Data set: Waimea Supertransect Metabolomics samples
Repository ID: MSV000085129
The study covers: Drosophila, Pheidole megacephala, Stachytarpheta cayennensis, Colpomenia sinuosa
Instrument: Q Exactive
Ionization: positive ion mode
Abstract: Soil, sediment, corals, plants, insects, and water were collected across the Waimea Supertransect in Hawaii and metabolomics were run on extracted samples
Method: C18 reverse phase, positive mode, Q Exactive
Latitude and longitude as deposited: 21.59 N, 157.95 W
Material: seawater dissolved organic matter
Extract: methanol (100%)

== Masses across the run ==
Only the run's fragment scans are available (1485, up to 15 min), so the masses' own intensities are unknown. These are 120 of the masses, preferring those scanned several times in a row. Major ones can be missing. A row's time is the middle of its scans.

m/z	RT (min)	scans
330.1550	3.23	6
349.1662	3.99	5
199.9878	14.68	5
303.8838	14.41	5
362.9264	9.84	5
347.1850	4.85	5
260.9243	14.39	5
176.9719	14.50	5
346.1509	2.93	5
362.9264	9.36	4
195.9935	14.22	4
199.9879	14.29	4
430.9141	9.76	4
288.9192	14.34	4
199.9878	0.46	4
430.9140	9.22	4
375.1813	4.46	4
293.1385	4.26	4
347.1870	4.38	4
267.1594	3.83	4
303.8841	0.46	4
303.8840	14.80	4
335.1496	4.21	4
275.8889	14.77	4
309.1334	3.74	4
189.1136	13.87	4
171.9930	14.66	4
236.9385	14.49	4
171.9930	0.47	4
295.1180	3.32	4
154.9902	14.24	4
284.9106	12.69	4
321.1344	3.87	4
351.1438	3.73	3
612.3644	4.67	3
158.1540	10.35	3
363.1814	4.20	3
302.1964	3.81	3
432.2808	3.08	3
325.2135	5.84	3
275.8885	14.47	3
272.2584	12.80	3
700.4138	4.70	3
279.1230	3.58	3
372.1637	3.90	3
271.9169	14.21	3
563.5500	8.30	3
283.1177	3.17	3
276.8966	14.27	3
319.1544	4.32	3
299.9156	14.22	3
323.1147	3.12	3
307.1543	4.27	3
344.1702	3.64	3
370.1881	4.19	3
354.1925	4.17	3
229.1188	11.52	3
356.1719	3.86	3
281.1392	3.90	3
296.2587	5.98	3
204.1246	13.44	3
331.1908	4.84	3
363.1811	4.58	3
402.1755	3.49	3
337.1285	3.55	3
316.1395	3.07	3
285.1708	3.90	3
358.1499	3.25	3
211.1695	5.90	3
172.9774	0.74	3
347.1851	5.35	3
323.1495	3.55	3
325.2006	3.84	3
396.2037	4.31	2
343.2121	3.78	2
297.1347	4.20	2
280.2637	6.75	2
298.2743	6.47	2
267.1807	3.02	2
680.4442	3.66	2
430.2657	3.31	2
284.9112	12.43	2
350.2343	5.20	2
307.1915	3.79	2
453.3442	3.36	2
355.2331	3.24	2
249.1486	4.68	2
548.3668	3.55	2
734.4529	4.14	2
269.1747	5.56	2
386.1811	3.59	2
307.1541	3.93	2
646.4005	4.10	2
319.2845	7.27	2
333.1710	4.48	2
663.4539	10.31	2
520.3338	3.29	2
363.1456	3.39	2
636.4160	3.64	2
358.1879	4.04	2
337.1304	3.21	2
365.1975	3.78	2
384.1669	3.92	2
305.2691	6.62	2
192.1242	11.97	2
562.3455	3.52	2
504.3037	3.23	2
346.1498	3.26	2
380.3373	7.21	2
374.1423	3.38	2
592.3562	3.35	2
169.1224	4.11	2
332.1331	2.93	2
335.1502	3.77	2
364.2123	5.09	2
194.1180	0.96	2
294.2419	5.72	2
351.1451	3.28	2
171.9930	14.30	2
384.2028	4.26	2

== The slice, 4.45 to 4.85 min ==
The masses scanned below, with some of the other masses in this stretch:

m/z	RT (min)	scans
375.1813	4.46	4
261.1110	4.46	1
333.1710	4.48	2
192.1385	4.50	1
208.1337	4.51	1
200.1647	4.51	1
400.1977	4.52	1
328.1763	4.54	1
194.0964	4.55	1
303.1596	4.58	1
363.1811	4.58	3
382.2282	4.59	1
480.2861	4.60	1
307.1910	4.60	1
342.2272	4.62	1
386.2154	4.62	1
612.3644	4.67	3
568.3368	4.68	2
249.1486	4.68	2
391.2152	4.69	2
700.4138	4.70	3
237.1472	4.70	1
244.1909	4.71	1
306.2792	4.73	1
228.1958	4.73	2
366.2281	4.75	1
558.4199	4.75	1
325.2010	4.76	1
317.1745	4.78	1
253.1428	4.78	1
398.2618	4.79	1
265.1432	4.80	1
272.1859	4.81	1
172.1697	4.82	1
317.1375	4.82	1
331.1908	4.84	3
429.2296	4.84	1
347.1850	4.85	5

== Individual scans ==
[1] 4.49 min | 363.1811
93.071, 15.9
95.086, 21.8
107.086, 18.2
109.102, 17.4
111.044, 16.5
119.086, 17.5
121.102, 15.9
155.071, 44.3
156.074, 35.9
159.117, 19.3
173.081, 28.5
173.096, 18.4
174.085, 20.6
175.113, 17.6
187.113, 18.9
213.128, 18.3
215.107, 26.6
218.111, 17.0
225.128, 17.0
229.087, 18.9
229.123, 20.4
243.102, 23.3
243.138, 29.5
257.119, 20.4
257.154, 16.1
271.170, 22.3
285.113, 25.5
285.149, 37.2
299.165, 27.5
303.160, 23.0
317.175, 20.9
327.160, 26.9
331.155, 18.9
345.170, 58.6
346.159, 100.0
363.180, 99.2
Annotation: Losses from the precursor: CH4O to 331.155, C2H4O2 to 303.160, CH2O2 + H2O to 299.165. Low-mass fragments fit 159.117 C12H15+, 121.102 C9H13+, 119.086 C9H11+, 111.044 C6H7O2+, 109.102 C8H13+, 107.086 C8H11+, 95.086 C7H11+, 93.071 C7H9+.

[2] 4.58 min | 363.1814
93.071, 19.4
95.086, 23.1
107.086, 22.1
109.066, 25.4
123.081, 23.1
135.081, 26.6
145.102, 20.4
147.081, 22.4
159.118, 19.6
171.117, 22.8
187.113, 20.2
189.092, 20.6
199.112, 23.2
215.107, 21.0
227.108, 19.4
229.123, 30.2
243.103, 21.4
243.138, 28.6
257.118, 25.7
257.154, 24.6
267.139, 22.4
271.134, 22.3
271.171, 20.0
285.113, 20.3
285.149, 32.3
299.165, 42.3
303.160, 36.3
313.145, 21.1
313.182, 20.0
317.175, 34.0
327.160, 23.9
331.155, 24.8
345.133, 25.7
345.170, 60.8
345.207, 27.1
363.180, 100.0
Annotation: Likely formula C20H26O6 ([M+H]+, ion C20H27O6+).
Peaks:
m/z 363.180 C20H27O6+ precursor
m/z 345.170 C20H25O5+
m/z 331.155 C19H23O5+
m/z 327.160 C20H23O4+
m/z 317.175 C19H25O4+
m/z 313.145 C19H21O4+
m/z 303.160 C18H23O4+
m/z 299.165 C19H23O3+
m/z 285.149 C18H21O3+
m/z 285.113 C17H17O4+
m/z 271.171 C18H23O2+
m/z 271.134 C17H19O3+
m/z 267.139 C18H19O2+
m/z 257.154 C17H21O2+
m/z 257.118 C16H17O3+
m/z 243.138 C16H19O2+
m/z 243.103 C15H15O3+
m/z 229.123 C15H17O2+
m/z 227.108 C15H15O2+
m/z 215.107 C14H15O2+
m/z 199.112 C14H15O+
m/z 189.092 C12H13O2+
m/z 187.113 C13H15O+
m/z 171.117 C13H15+
m/z 159.118 C12H15+
m/z 147.081 C10H11O+
m/z 145.102 C11H13+
m/z 135.081 C9H11O+
m/z 123.081 C8H11O+
m/z 109.066 C7H9O+
m/z 107.086 C8H11+
m/z 95.086 C7H11+
m/z 93.071 C7H9+

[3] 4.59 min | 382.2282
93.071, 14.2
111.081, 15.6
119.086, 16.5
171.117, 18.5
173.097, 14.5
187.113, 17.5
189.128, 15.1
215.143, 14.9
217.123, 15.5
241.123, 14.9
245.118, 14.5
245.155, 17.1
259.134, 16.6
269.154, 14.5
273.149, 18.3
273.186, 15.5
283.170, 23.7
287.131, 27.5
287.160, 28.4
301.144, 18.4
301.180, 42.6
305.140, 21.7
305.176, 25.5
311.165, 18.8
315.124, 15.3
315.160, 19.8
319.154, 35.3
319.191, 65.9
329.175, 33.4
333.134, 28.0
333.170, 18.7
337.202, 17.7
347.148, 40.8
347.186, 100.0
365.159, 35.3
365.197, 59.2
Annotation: Low-mass fragments fit 171.117 C13H15+, 119.086 C9H11+, 111.081 C7H11O+, 93.071 C7H9+.

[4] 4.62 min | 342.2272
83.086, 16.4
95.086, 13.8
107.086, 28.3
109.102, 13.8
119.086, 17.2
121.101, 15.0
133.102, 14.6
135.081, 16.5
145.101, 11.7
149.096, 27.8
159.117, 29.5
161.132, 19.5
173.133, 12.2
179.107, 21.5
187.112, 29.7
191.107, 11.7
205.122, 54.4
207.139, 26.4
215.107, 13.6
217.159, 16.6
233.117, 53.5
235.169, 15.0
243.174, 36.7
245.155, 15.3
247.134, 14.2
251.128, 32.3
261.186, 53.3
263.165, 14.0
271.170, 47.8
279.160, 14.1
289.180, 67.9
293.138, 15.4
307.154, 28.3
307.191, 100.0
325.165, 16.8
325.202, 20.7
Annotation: Likely formula C18H28O5 ([M+NH4]+, ion C18H32NO5+).
Peaks:
m/z 325.202 C18H29O5+
m/z 307.191 C18H27O4+
m/z 279.160 C16H23O4+
m/z 271.170 C18H23O2+
m/z 263.165 C16H23O3+
m/z 261.186 C17H25O2+
m/z 247.134 C15H19O3+
m/z 245.155 C16H21O2+
m/z 235.169 C15H23O2+
m/z 217.159 C15H21O+
m/z 207.139 C13H19O2+
m/z 187.112 C13H15O+
m/z 179.107 C11H15O2+
m/z 173.133 C13H17+
m/z 161.132 C12H17+
m/z 159.117 C12H15+
m/z 149.096 C10H13O+
m/z 145.101 C11H13+
m/z 135.081 C9H11O+
m/z 133.102 C10H13+
m/z 121.101 C9H13+
m/z 119.086 C9H11+
m/z 109.102 C8H13+
m/z 107.086 C8H11+
m/z 95.086 C7H11+
m/z 83.086 C6H11+

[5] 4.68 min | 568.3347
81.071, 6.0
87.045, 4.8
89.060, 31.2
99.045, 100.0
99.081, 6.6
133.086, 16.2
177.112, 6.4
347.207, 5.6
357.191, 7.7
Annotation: Likely formula C26H46O12 ([M+NH4]+, ion C26H50NO12+). Likely class: Carboxylic acids and derivatives.
Peaks:
m/z 347.207 C17H31O7+
m/z 177.112 C8H17O4+
m/z 133.086 C6H13O3+
m/z 99.081 C6H11O+
m/z 99.045 C5H7O2+
m/z 89.060 C4H9O2+
m/z 87.045 C4H7O2+
m/z 81.071 C6H9+

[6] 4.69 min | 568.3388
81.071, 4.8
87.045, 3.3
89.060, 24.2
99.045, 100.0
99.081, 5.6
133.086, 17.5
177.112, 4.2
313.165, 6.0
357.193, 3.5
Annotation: Low-mass fragments fit 99.081 C6H11O+, 99.045 C5H7O2+, 89.060 C4H9O2+. Often a marker: 89.060 (polyethylene glycol unit); isomers are possible. Ranked ion formulas (unconfirmed): C28H52NNaO7P+ 0.44; C30H51NO7P+ 0.38.

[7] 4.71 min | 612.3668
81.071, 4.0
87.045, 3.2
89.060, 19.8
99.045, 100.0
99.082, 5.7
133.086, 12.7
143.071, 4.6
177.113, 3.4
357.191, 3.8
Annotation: Ranked ion formulas (unconfirmed): C32H55NO8P+ 0.62. Under C32H55NO8P+: assigned ions: 143.071 C7H11O3+, 99.082 C6H11O+, 99.045 C5H7O2+, 81.071 C6H9+.

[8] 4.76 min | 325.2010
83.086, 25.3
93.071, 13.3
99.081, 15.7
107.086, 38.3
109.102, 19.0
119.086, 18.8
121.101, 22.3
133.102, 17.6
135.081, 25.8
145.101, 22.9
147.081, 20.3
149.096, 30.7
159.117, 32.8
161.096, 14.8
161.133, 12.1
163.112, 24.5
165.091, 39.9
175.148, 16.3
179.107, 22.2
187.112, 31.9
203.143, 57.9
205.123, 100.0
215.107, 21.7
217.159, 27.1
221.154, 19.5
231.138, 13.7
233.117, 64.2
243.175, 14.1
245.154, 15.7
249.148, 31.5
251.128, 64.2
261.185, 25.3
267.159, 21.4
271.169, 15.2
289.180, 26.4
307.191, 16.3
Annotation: Ion formula C18H29O5+; adduct and structure open.
Peaks:
m/z 307.191 C18H27O4+
m/z 267.159 C15H23O4+
m/z 261.185 C17H25O2+
m/z 251.128 C14H19O4+
m/z 245.154 C16H21O2+
m/z 243.175 C17H23O+
m/z 231.138 C15H19O2+
m/z 221.154 C14H21O2+
m/z 217.159 C15H21O+
m/z 205.123 C13H17O2+
m/z 203.143 C14H19O+
m/z 179.107 C11H15O2+
m/z 175.148 C13H19+
m/z 165.091 C10H13O2+
m/z 163.112 C11H15O+
m/z 161.133 C12H17+
m/z 161.096 C11H13O+
m/z 159.117 C12H15+
m/z 149.096 C10H13O+
m/z 147.081 C10H11O+
m/z 145.101 C11H13+
m/z 135.081 C9H11O+
m/z 133.102 C10H13+
m/z 121.101 C9H13+
m/z 119.086 C9H11+
m/z 109.102 C8H13+
m/z 107.086 C8H11+
m/z 99.081 C6H11O+
m/z 93.071 C7H9+
m/z 83.086 C6H11+

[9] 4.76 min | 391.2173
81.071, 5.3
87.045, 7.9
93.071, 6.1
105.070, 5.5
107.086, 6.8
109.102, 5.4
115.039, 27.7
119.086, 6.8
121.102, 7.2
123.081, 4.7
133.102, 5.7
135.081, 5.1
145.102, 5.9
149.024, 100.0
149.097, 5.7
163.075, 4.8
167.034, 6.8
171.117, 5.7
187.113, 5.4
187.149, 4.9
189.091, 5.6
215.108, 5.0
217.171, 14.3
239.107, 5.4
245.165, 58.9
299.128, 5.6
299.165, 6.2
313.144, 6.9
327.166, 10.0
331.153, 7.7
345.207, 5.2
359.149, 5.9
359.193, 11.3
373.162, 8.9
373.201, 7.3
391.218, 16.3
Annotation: Losses from the precursor: CH4O to 359.193. Low-mass fragments fit 171.117 C13H15+, 145.102 C11H13+, 133.102 C10H13+, 121.102 C9H13+, 119.086 C9H11+, 115.039 C5H7O3+, 109.102 C8H13+, 107.086 C8H11+, 105.070 C8H9+, 93.071 C7H9+, 87.045 C4H7O2+, 81.071 C6H9+.

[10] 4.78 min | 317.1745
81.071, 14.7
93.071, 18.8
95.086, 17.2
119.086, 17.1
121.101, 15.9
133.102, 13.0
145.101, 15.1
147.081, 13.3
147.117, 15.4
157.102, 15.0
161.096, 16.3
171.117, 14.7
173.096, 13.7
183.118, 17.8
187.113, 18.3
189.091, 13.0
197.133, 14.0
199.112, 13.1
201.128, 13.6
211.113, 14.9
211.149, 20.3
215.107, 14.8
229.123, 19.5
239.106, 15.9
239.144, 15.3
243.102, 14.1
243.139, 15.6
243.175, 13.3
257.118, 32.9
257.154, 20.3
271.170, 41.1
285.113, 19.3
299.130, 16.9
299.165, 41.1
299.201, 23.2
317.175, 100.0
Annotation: Ion formula C19H25O4+; adduct and structure open.
Peaks:
m/z 317.175 C19H25O4+ precursor
m/z 299.165 C19H23O3+
m/z 271.170 C18H23O2+
m/z 257.154 C17H21O2+
m/z 257.118 C16H17O3+
m/z 243.175 C17H23O+
m/z 243.139 C16H19O2+
m/z 243.102 C15H15O3+
m/z 239.144 C17H19O+
m/z 229.123 C15H17O2+
m/z 215.107 C14H15O2+
m/z 211.149 C16H19+
m/z 211.113 C15H15O+
m/z 201.128 C14H17O+
m/z 199.112 C14H15O+
m/z 197.133 C15H17+
m/z 189.091 C12H13O2+
m/z 187.113 C13H15O+
m/z 183.118 C14H15+
m/z 173.096 C12H13O+
m/z 171.117 C13H15+
m/z 161.096 C11H13O+
m/z 157.102 C12H13+
m/z 147.117 C11H15+
m/z 147.081 C10H11O+
m/z 145.101 C11H13+
m/z 133.102 C10H13+
m/z 121.101 C9H13+
m/z 119.086 C9H11+
m/z 95.086 C7H11+
m/z 93.071 C7H9+
m/z 81.071 C6H9+

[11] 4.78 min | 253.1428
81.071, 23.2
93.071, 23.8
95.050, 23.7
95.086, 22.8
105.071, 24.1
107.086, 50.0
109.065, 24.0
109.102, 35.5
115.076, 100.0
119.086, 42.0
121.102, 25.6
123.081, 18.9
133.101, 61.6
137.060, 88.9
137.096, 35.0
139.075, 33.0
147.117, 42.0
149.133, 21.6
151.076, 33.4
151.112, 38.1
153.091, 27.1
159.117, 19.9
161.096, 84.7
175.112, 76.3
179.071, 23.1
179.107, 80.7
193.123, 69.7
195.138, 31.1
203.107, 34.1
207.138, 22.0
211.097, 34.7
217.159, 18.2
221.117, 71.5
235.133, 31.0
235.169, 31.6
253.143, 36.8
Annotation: Ion formula C14H21O4+; adduct and structure open.
Peaks:
m/z 253.143 C14H21O4+ precursor
m/z 235.133 C14H19O3+
m/z 221.117 C13H17O3+
m/z 211.097 C11H15O4+
m/z 207.138 C13H19O2+
m/z 203.107 C13H15O2+
m/z 195.138 C12H19O2+
m/z 193.123 C12H17O2+
m/z 179.107 C11H15O2+
m/z 179.071 C10H11O3+
m/z 175.112 C12H15O+
m/z 161.096 C11H13O+
m/z 159.117 C12H15+
m/z 153.091 C9H13O2+
m/z 151.112 C10H15O+
m/z 151.076 C9H11O2+
m/z 149.133 C11H17+
m/z 147.117 C11H15+
m/z 139.075 C8H11O2+
m/z 137.096 C9H13O+
m/z 137.060 C8H9O2+
m/z 133.101 C10H13+
m/z 123.081 C8H11O+
m/z 121.102 C9H13+
m/z 119.086 C9H11+
m/z 115.076 C6H11O2+
m/z 109.102 C8H13+
m/z 109.065 C7H9O+
m/z 107.086 C8H11+
m/z 105.071 C8H9+
m/z 95.086 C7H11+
m/z 95.050 C6H7O+
m/z 93.071 C7H9+
m/z 81.071 C6H9+

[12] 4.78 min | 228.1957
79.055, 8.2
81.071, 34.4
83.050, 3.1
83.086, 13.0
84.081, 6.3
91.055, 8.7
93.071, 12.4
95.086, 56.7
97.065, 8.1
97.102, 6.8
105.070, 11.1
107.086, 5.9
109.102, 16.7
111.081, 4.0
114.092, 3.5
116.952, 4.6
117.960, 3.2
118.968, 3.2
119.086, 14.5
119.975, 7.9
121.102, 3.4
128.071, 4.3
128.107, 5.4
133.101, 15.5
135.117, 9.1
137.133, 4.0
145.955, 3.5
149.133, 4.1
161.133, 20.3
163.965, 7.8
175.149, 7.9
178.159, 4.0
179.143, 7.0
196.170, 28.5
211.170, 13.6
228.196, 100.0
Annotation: Likely formula C13H25NO2 ([M+H]+, ion C13H26NO2+).
Peaks:
m/z 228.196 C13H26NO2+ precursor
m/z 211.170 C13H23O2+
m/z 196.170 C12H22NO+
m/z 179.143 C12H19O+
m/z 178.159 C12H20N+
m/z 175.149 C13H19+
m/z 161.133 C12H17+
m/z 149.133 C11H17+
m/z 137.133 C10H17+
m/z 135.117 C10H15+
m/z 133.101 C10H13+
m/z 128.107 C7H14NO+
m/z 128.071 C6H10NO2+
m/z 121.102 C9H13+
m/z 119.086 C9H11+
m/z 114.092 C6H12NO+
m/z 111.081 C7H11O+
m/z 109.102 C8H13+
m/z 107.086 C8H11+
m/z 105.070 C8H9+
m/z 97.102 C7H13+
m/z 97.065 C6H9O+
m/z 95.086 C7H11+
m/z 93.071 C7H9+
m/z 91.055 C7H7+
m/z 84.081 C5H10N+
m/z 83.086 C6H11+
m/z 83.050 C5H7O+
m/z 81.071 C6H9+
m/z 79.055 C6H7+

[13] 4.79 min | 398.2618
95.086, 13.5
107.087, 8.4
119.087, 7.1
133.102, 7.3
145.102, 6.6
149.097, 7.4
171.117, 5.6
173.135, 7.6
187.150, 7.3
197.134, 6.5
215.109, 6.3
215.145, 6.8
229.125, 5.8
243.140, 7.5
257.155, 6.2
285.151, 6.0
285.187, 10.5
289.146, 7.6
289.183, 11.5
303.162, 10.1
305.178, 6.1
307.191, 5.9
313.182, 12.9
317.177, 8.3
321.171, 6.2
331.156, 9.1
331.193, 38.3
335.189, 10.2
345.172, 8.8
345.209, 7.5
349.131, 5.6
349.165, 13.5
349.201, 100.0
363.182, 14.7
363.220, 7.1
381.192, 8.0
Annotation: Low-mass fragments fit 171.117 C13H15+, 149.097 C10H13O+, 145.102 C11H13+, 133.102 C10H13+, 107.087 C8H11+, 95.086 C7H11+.

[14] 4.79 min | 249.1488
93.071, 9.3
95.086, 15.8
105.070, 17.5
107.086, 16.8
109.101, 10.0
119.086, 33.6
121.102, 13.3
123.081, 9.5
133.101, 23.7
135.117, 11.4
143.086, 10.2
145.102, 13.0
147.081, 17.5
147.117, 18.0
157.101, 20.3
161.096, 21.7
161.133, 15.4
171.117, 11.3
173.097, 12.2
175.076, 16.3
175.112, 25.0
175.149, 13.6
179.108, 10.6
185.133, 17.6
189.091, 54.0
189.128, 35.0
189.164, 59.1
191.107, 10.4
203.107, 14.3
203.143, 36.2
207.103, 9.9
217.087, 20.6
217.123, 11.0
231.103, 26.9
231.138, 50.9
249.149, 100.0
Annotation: Ion formula C15H21O3+; adduct and structure open. Likely class: Prenol lipids.
Peaks:
m/z 249.149 C15H21O3+ precursor
m/z 231.138 C15H19O2+
m/z 217.123 C14H17O2+
m/z 207.103 C12H15O3+
m/z 203.143 C14H19O+
m/z 203.107 C13H15O2+
m/z 191.107 C12H15O2+
m/z 189.128 C13H17O+
m/z 189.091 C12H13O2+
m/z 185.133 C14H17+
m/z 179.108 C11H15O2+
m/z 175.149 C13H19+
m/z 175.112 C12H15O+
m/z 175.076 C11H11O2+
m/z 173.097 C12H13O+
m/z 171.117 C13H15+
m/z 161.133 C12H17+
m/z 161.096 C11H13O+
m/z 157.101 C12H13+
m/z 147.117 C11H15+
m/z 147.081 C10H11O+
m/z 145.102 C11H13+
m/z 143.086 C11H11+
m/z 135.117 C10H15+
m/z 133.101 C10H13+
m/z 123.081 C8H11O+
m/z 121.102 C9H13+
m/z 119.086 C9H11+
m/z 109.101 C8H13+
m/z 107.086 C8H11+
m/z 105.070 C8H9+
m/z 95.086 C7H11+
m/z 93.071 C7H9+

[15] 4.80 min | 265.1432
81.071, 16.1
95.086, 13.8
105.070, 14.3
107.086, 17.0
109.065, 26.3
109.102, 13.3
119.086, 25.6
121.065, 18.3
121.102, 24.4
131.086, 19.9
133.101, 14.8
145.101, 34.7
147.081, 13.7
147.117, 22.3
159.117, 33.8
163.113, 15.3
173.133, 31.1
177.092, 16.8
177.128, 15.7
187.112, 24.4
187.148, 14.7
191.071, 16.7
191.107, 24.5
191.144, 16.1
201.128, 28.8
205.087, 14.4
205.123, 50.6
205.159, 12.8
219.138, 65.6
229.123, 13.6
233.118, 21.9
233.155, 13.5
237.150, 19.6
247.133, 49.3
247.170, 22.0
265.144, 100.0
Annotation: Ion formula C15H21O4+; adduct and structure open.
Peaks:
m/z 265.144 C15H21O4+ precursor
m/z 247.133 C15H19O3+
m/z 237.150 C14H21O3+
m/z 233.118 C14H17O3+
m/z 229.123 C15H17O2+
m/z 219.138 C14H19O2+
m/z 205.123 C13H17O2+
m/z 205.087 C12H13O3+
m/z 201.128 C14H17O+
m/z 191.144 C13H19O+
m/z 191.107 C12H15O2+
m/z 191.071 C11H11O3+
m/z 187.148 C14H19+
m/z 187.112 C13H15O+
m/z 177.128 C12H17O+
m/z 177.092 C11H13O2+
m/z 173.133 C13H17+
m/z 163.113 C11H15O+
m/z 159.117 C12H15+
m/z 147.117 C11H15+
m/z 147.081 C10H11O+
m/z 145.101 C11H13+
m/z 133.101 C10H13+
m/z 131.086 C10H11+
m/z 121.102 C9H13+
m/z 121.065 C8H9O+
m/z 119.086 C9H11+
m/z 109.102 C8H13+
m/z 109.065 C7H9O+
m/z 107.086 C8H11+
m/z 105.070 C8H9+
m/z 95.086 C7H11+
m/z 81.071 C6H9+

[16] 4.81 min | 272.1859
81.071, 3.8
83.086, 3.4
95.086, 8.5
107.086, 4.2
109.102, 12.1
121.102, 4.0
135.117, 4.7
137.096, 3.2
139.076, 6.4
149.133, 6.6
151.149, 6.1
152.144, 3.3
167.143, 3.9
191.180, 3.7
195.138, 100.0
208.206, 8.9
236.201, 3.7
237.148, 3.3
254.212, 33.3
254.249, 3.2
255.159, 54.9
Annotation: Likely formula C14H22O4 ([M+NH4]+, ion C14H26NO4+).
Peaks:
m/z 255.159 C14H23O4+
m/z 195.138 C12H19O2+
m/z 151.149 C11H19+
m/z 149.133 C11H17+
m/z 139.076 C8H11O2+
m/z 135.117 C10H15+
m/z 109.102 C8H13+
m/z 107.086 C8H11+
m/z 95.086 C7H11+

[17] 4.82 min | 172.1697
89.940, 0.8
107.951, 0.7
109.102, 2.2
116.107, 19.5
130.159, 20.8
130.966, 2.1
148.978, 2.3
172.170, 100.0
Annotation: Likely formula C10H21NO ([M+H]+, ion C10H22NO+).
Peaks:
m/z 172.170 C10H22NO+ precursor
m/z 130.159 C8H20N+
m/z 116.107 C6H14NO+
m/z 109.102 C8H13+
Ranked candidates for C10H21NO [M+H]+:
N,N-Dibutylacetamide, CCCCN(CCCC)C(C)=O 17%
not listed 83%

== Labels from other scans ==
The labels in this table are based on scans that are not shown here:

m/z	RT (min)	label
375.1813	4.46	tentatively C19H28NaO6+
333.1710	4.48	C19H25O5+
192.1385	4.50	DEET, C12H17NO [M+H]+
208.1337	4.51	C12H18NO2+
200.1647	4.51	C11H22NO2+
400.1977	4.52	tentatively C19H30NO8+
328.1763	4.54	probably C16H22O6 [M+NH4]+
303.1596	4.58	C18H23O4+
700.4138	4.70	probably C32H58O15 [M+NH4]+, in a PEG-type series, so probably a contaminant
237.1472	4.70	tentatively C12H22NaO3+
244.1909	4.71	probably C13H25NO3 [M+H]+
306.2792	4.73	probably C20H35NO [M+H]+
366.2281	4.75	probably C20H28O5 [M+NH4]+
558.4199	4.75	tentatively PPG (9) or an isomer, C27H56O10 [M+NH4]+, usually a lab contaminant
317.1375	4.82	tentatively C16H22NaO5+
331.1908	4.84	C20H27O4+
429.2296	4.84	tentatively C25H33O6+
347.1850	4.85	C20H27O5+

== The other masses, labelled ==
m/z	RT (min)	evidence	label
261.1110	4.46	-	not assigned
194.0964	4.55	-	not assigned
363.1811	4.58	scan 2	probably C20H26O6 [M+H]+
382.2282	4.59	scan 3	not assigned
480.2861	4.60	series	probably a PEG-type polymer or detergent, one of a series 44.026 Da apart in neutral mass
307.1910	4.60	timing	probably [M+H-H2O]+ of the molecule that gives 342.2272 (C18H28O5)
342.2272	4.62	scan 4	probably C18H28O5 [M+NH4]+
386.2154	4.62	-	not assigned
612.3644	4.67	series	probably a PEG-type polymer or detergent, one of a series 44.026 Da apart in neutral mass
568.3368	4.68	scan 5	probably C26H46O12 [M+NH4]+, in a PEG-type series, so probably a contaminant
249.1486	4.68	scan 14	C15H21O3+
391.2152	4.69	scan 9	not assigned
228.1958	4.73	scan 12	probably C13H25NO2 [M+H]+
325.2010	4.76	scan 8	C18H29O5+
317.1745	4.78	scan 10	C19H25O4+
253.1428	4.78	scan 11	C14H21O4+
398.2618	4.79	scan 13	not assigned
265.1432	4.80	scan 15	C15H21O4+
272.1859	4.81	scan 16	probably C14H22O4 [M+NH4]+
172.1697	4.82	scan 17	probably C10H21NO [M+H]+

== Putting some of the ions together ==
- At 4.62 min, 2 masses probably come from one molecule, C18H28O5: 342.2272 [M+NH4]+ and 307.1910 [M+H-H2O]+.